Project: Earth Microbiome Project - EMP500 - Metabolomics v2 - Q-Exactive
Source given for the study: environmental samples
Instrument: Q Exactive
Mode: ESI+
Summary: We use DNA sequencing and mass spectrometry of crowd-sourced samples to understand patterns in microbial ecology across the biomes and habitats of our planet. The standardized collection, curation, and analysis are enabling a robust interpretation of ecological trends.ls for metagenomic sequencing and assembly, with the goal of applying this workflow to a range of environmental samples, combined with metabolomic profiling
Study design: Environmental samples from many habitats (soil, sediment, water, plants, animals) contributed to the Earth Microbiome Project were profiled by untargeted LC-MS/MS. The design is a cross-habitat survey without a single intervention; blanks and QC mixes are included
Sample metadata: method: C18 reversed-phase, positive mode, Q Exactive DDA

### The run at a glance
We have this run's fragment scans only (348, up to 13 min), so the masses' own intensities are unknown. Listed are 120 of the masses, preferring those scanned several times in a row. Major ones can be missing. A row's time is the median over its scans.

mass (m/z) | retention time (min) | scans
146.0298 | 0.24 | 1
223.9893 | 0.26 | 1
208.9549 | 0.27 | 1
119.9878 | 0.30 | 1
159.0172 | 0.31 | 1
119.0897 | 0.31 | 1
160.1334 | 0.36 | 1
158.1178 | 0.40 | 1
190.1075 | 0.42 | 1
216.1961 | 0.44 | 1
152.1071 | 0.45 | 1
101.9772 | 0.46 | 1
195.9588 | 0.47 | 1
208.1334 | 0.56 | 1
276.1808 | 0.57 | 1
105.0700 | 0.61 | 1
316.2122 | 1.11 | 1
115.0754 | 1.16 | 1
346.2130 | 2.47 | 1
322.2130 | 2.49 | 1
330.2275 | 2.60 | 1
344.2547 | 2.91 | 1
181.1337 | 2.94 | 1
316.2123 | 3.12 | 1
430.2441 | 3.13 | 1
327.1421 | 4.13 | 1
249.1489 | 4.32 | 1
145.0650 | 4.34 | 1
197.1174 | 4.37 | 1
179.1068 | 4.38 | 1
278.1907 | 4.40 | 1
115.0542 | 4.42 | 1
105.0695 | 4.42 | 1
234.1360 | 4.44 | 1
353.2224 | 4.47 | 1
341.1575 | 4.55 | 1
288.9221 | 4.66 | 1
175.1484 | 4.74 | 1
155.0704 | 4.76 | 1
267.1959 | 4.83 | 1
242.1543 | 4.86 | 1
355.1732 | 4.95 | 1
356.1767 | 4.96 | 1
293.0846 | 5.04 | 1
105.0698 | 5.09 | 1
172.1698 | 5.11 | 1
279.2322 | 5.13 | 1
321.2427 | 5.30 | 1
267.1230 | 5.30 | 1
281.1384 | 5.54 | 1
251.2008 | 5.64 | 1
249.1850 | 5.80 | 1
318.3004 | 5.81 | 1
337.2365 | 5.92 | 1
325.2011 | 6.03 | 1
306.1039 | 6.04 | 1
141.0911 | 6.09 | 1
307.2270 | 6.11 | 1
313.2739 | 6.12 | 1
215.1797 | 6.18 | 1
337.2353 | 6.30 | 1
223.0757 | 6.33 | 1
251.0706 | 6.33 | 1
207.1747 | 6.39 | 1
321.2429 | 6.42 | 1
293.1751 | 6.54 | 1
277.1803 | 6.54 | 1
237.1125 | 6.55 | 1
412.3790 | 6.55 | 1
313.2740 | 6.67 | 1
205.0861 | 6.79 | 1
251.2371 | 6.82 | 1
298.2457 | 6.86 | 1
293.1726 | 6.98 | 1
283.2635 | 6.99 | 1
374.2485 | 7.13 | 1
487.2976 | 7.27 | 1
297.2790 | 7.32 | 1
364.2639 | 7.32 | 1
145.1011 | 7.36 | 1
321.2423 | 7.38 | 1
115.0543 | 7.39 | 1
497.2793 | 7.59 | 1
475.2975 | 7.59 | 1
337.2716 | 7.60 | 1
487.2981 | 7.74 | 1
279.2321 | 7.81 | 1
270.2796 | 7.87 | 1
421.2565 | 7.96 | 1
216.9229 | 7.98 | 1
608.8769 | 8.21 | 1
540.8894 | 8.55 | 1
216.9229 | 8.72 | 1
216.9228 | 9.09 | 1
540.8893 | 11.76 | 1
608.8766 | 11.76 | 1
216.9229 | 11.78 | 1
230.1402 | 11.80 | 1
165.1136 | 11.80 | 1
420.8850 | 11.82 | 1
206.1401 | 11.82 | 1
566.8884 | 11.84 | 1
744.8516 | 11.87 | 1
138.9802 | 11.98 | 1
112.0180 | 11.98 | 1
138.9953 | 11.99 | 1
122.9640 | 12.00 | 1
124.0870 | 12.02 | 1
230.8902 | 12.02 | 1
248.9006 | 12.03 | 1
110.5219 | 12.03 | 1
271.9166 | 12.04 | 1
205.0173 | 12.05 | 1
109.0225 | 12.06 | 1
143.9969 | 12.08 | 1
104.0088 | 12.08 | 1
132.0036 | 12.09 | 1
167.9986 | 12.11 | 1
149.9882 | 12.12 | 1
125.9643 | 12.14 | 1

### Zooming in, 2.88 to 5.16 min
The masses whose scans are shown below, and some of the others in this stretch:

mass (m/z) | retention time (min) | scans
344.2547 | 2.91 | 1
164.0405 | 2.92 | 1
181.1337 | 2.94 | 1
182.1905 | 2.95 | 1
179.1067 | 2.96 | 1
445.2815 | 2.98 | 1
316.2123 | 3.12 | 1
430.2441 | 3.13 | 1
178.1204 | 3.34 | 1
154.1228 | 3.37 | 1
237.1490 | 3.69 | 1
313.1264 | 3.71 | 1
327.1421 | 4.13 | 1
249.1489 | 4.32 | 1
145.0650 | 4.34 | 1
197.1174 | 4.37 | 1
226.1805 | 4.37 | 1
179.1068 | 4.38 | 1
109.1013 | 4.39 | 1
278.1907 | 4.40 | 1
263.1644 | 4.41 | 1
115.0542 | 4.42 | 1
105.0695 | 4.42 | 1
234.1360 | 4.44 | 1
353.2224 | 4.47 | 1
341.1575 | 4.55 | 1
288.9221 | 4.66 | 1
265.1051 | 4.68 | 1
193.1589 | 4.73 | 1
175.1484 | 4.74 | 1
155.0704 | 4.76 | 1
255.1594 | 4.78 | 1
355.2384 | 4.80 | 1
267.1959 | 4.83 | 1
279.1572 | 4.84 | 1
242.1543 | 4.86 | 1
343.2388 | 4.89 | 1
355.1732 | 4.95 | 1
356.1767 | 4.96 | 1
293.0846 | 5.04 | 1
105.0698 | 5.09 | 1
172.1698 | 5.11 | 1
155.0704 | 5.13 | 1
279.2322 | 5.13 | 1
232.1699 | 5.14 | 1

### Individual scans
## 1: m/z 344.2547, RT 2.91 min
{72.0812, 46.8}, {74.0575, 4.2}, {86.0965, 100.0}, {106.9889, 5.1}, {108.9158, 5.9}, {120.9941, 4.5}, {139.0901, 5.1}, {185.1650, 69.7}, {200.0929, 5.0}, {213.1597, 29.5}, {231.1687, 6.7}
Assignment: Ion C17H34N3O4+, likely [M+H]+ of C17H33N3O4; structure open. Confidence 0.97.
Possible structures for C17H33N3O4 [M+H]+ (probability):
- Val-Ile-Ile, CCC(C)C(NC(=O)C(NC(=O)C(N)C(C)C)C(C)CC)C(=O)O: 0.06
- Val-Ile-Leu, CCC(C)C(NC(=O)C(N)C(C)C)C(=O)NC(CC(C)C)C(=O)O: 0.04
- Val-Leu-Ile, CCC(C)C(NC(=O)C(CC(C)C)NC(=O)C(N)C(C)C)C(=O)O: 0.03
- other: 0.87
Peaks:
- m/z 72.0812 C4H10N+
- m/z 86.0965 C5H12N+
- m/z 185.1650 C10H21N2O+
- m/z 200.0929 C9H14NO4+
- m/z 213.1597 C11H21N2O2+

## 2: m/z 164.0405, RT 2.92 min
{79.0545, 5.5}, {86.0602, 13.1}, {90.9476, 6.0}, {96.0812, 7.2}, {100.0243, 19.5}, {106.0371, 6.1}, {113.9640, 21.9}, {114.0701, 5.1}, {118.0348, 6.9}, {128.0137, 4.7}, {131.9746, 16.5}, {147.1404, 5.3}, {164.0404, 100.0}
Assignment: Losses from the precursor: CH2O2 to 118.0348, CH2O2 + H2O to 100.0243. No formula scored well. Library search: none.

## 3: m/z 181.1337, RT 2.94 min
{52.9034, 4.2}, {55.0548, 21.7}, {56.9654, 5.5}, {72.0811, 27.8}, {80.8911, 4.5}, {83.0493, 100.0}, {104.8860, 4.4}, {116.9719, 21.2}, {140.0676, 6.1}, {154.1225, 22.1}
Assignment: Ion C10H17N2O+, likely [M+H]+ of C10H16N2O; structure open. Confidence 0.72.
Peaks:
- m/z 55.0548 C4H7+
- m/z 72.0811 C4H10N+
- m/z 83.0493 C5H7O+ (loss of C5H10N2)
- m/z 154.1225 C9H16NO+ (loss of HCN)

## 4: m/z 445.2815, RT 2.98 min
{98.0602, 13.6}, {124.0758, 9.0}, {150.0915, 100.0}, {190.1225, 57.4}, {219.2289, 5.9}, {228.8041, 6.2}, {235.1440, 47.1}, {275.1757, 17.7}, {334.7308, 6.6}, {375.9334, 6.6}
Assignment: Tentative formulas, best first: C24H37N4O4+, score 0.53. Top candidate: [M+H]+ of C24H36N4O4. Assuming C24H37N4O4+: fragment formulas: 275.1757 C16H23N2O2+, 235.1440 C13H19N2O2+, 190.1225 C12H16NO+, 150.0915 C9H12NO+, 124.0758 C7H10NO+, 98.0602 C5H8NO+. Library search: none.

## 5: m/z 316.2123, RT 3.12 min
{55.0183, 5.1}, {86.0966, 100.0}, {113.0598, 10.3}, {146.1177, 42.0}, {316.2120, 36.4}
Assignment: Ion C16H30NO5+, likely [M+H]+ of C16H29NO5; structure open. A better scan would help confirm this. Confidence 0.84.
Possible structures for C16H29NO5 [M+H]+ (probability):
- CC(C)CC(NC(=O)CCCCCCCCC(=O)O)C(=O)O (in silico): 0.08
- CCC(C)C(NC(=O)CCCCCCCCC(=O)O)C(=O)O (in silico): 0.04
- other: 0.88
Peaks:
- m/z 55.0183 C3H3O+
- m/z 86.0966 C5H12N+
- m/z 113.0598 C6H9O2+
- m/z 146.1177 C7H16NO2+
- m/z 316.2120 C16H30NO5+ precursor

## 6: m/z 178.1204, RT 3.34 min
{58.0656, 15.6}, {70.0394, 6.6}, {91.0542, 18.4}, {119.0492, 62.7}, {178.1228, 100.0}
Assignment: Ion C11H16NO+, likely [M+H]+ of C11H15NO; structure open. Confidence 0.80.
Peaks:
- m/z 58.0656 C3H8N+
- m/z 91.0542 C7H7+ (loss of C4H9NO)
- m/z 119.0492 C8H7O+ (loss of C3H9N)
- m/z 178.1228 C11H16NO+ precursor

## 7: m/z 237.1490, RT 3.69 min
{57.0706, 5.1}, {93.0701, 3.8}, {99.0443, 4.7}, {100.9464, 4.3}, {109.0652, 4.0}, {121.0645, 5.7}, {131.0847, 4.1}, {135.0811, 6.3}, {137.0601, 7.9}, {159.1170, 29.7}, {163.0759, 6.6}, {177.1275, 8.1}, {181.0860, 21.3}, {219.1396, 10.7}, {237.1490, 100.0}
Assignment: Ion C14H21O3+, likely [M+H]+ of C14H20O3; structure open. Confidence 0.73.
Peaks:
- m/z 57.0706 C4H9+
- m/z 93.0701 C7H9+
- m/z 99.0443 C5H7O2+
- m/z 109.0652 C7H9O+
- m/z 121.0645 C8H9O+
- m/z 131.0847 C10H11+
- m/z 135.0811 C9H11O+
- m/z 137.0601 C8H9O2+
- m/z 159.1170 C12H15+ (loss of C2H6O3)
- m/z 163.0759 C10H11O2+ (loss of C4H10O)
- m/z 177.1275 C12H17O+ (loss of C2H4O2)
- m/z 181.0860 C10H13O3+ (loss of C4H8)
- m/z 237.1490 C14H21O3+ precursor

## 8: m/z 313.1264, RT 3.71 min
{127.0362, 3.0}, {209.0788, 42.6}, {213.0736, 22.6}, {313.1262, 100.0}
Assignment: Tentatively COC(=O)CC(C)OC(=O)CC(C)OC(=O)CC(C)O (C13H22O7, [M+Na]+). Confidence 0.61.
Possible structures for C13H22O7 [M+Na]+ (probability):
- COC(=O)CC(C)OC(=O)CC(C)OC(=O)CC(C)O: 0.61
- other: 0.39
Peaks:
- m/z 127.0362 C4H8NaO3+
- m/z 209.0788 C9H14NaO4+
- m/z 213.0736 C8H14NaO5+
- m/z 313.1262 C13H22NaO7+ precursor

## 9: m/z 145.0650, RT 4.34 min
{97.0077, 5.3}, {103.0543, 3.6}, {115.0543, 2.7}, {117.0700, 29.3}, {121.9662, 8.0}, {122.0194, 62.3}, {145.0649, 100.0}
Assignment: Composition C10H9O+; not identified further. A better scan would help confirm this.

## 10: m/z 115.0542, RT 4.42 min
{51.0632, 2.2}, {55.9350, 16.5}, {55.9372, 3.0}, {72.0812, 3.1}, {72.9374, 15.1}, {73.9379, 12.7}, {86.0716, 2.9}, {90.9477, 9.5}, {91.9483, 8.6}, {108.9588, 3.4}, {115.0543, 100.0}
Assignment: Likely inorganic or metal-containing ion. Confidence 0.80.

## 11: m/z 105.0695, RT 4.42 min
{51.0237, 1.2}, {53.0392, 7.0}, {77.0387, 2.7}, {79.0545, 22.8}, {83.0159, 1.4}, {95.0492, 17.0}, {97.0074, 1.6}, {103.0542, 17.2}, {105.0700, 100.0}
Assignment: Composition C8H9+; not identified further.

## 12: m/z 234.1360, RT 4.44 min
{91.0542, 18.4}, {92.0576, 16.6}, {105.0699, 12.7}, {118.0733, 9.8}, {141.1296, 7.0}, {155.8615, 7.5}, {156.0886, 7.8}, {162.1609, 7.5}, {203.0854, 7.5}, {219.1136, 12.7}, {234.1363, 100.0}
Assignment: Composition C18H17+; not identified further. What was isolated is the M+1 isotope of that ion.

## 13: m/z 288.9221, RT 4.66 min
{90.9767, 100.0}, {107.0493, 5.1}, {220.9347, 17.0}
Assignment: Likely inorganic or metal-containing ion. Confidence 0.65.

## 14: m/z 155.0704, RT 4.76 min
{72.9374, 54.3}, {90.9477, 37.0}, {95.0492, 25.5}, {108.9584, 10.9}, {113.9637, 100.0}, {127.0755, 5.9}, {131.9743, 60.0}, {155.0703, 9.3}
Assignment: Composition C8H11O3+; not identified further. Much of the strong signal is not assigned to this ion.

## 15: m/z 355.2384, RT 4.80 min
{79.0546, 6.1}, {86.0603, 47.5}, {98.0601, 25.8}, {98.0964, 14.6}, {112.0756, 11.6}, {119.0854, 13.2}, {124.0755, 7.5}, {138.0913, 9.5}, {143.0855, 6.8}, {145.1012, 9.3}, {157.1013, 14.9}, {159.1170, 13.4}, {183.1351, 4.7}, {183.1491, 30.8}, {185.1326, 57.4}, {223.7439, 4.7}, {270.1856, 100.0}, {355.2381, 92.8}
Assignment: Ion formula probably C22H31N2O2+. Confidence 0.82.
Peaks:
- m/z 79.0546 C6H7+
- m/z 86.0603 C4H8NO+
- m/z 98.0601 C5H8NO+
- m/z 98.0964 C6H12N+
- m/z 112.0756 C6H10NO+
- m/z 119.0854 C9H11+
- m/z 124.0755 C7H10NO+
- m/z 138.0913 C8H12NO+
- m/z 143.0855 C11H11+
- m/z 145.1012 C11H13+
- m/z 157.1013 C12H13+
- m/z 159.1170 C12H15+
- m/z 183.1491 C10H19N2O+
- m/z 185.1326 C14H17+
- m/z 270.1856 C18H24NO+ (loss of C4H7NO)
- m/z 355.2381 C22H31N2O2+ precursor

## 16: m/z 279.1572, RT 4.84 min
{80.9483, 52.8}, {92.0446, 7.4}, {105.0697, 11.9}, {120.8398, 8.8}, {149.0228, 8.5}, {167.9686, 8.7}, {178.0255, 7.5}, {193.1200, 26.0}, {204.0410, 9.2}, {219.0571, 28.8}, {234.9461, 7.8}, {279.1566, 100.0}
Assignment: Composition C14H24NaO4+; not identified further. A better scan would help confirm this.

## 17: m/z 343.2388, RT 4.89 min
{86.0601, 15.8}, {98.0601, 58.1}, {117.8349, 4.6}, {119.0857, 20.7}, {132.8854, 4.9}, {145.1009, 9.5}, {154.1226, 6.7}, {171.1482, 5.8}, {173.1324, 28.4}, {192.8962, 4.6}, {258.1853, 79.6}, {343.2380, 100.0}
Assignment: Tentative formulas, best first: C21H31N2O2+, score 0.63. Top candidate: [M+H]+ of C21H30N2O2. Assuming C21H31N2O2+: fragments: 258.1853 C17H24NO+, 173.1324 C13H17+, 154.1226 C9H16NO+, 145.1009 C11H13+, 119.0857 C9H11+, 98.0601 C5H8NO+, 86.0601 C4H8NO+. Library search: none.

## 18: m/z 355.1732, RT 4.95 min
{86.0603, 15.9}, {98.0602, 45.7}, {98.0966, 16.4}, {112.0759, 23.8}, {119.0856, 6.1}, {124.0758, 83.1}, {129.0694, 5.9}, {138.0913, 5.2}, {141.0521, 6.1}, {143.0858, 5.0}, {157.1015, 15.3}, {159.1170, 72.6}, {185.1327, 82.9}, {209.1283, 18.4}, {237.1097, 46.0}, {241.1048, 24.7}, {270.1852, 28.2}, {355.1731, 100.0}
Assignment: Ion C16H28NaO7+, likely [M+Na]+ of C16H28O7; structure open. Confidence 0.76.
Possible structures for C16H28O7 [M+Na]+ (probability):
- COC(=O)C(OC(=O)C(OC(=O)C(O)C(C)C)C(C)C)C(C)C: 0.17
- other: 0.83
Peaks:
- m/z 119.0856 C9H11+
- m/z 129.0694 C10H9+
- m/z 141.0521 C5H10NaO3+
- m/z 143.0858 C11H11+
- m/z 157.1015 C12H13+
- m/z 159.1170 C12H15+
- m/z 185.1327 C14H17+
- m/z 237.1097 C11H18NaO4+
- m/z 241.1048 C10H18NaO5+
- m/z 355.1731 C16H28NaO7+ precursor

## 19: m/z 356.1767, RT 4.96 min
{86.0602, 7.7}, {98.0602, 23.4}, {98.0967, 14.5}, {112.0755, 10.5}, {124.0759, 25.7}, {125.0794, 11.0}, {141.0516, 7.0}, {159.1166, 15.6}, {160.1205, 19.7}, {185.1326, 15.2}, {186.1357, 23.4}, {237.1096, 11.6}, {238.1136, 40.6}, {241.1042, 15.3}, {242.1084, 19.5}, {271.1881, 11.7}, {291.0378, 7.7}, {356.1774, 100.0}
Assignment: Ion formula probably C16H28NaO7+. What was isolated is the M+1 isotope of that ion.

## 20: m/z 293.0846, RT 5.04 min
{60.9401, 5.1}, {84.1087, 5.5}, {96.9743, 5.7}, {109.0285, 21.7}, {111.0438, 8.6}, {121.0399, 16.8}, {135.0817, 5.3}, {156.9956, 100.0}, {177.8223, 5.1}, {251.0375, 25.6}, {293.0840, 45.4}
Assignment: [M+H]+ of C15H16O4S, probably 4-((4-Isopropoxyphenyl)sulfonyl)phenol, CC(C)Oc1ccc(S(=O)(=O)c2ccc(O)cc2)cc1. Confidence 0.90. Likely class: Benzene and substituted derivatives.
Possible structures for C15H16O4S [M+H]+ (probability):
- 4-((4-Isopropoxyphenyl)sulfonyl)phenol, CC(C)Oc1ccc(S(=O)(=O)c2ccc(O)cc2)cc1: 0.90
- other: 0.10
Peaks:
- m/z 96.9743 C4HOS+
- m/z 109.0285 C6H5O2+
- m/z 111.0438 C6H7O2+
- m/z 156.9956 C6H5O3S+
- m/z 251.0375 C12H11O4S+ (loss of C3H6)
- m/z 293.0840 C15H17O4S+ precursor

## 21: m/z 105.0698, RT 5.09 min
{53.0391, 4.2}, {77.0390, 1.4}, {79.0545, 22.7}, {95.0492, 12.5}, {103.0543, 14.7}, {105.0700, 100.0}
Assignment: Composition C8H9+; not identified further.

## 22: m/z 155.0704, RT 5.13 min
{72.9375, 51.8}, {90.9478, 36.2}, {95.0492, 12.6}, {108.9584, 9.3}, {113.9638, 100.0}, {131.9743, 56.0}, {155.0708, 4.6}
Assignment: Composition C8H11O3+; not identified further. Much of the strong signal is not assigned to this ion.

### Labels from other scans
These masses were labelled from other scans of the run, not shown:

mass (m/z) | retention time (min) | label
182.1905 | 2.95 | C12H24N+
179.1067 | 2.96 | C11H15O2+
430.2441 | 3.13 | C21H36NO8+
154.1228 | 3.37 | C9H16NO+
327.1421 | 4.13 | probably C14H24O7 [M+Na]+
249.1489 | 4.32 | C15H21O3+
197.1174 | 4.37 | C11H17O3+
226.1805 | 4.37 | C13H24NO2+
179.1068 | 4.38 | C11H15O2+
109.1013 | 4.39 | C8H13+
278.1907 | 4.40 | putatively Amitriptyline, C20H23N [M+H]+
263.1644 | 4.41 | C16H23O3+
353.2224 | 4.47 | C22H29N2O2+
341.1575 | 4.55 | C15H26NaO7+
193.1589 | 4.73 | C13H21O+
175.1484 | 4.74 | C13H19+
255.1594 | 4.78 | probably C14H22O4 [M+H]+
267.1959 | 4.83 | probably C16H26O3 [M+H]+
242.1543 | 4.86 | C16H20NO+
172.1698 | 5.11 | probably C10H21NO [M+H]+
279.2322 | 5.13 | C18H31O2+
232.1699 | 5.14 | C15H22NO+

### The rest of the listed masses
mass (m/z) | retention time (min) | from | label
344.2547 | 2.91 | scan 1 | probably C17H33N3O4 [M+H]+
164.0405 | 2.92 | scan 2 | unassigned
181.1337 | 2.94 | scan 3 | probably C10H16N2O [M+H]+
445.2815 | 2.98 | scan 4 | unassigned
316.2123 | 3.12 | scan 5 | probably C16H29NO5 [M+H]+
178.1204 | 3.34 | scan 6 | probably C11H15NO [M+H]+
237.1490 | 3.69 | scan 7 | probably C14H20O3 [M+H]+
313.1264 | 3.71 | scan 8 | tentatively COC(=O)CC(C)OC(=O)CC(C)OC(=O)CC(C)O, C13H22O7 [M+Na]+
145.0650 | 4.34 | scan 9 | probably C10H9O+
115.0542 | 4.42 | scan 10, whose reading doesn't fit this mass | unassigned
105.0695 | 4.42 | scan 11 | probably C8H9+
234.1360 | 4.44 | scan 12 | perhaps an isotope peak of C18H17+
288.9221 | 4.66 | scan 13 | probably an inorganic or metal-containing ion
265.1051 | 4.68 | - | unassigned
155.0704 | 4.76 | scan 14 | probably C8H11O3+ (the spectrum may be mixed)
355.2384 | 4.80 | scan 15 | tentatively C22H31N2O2+
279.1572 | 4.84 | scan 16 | probably C14H24NaO4+
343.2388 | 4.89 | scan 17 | unassigned
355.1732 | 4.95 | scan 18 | probably C16H28O7 [M+Na]+
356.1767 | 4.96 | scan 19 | perhaps an isotope peak of C16H28NaO7+
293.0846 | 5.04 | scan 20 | likely 4-((4-Isopropoxyphenyl)sulfonyl)phenol, C15H16O4S [M+H]+, usually a lab contaminant
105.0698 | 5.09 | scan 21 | probably C8H9+
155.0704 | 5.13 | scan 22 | probably C8H11O3+ (the spectrum may be mixed)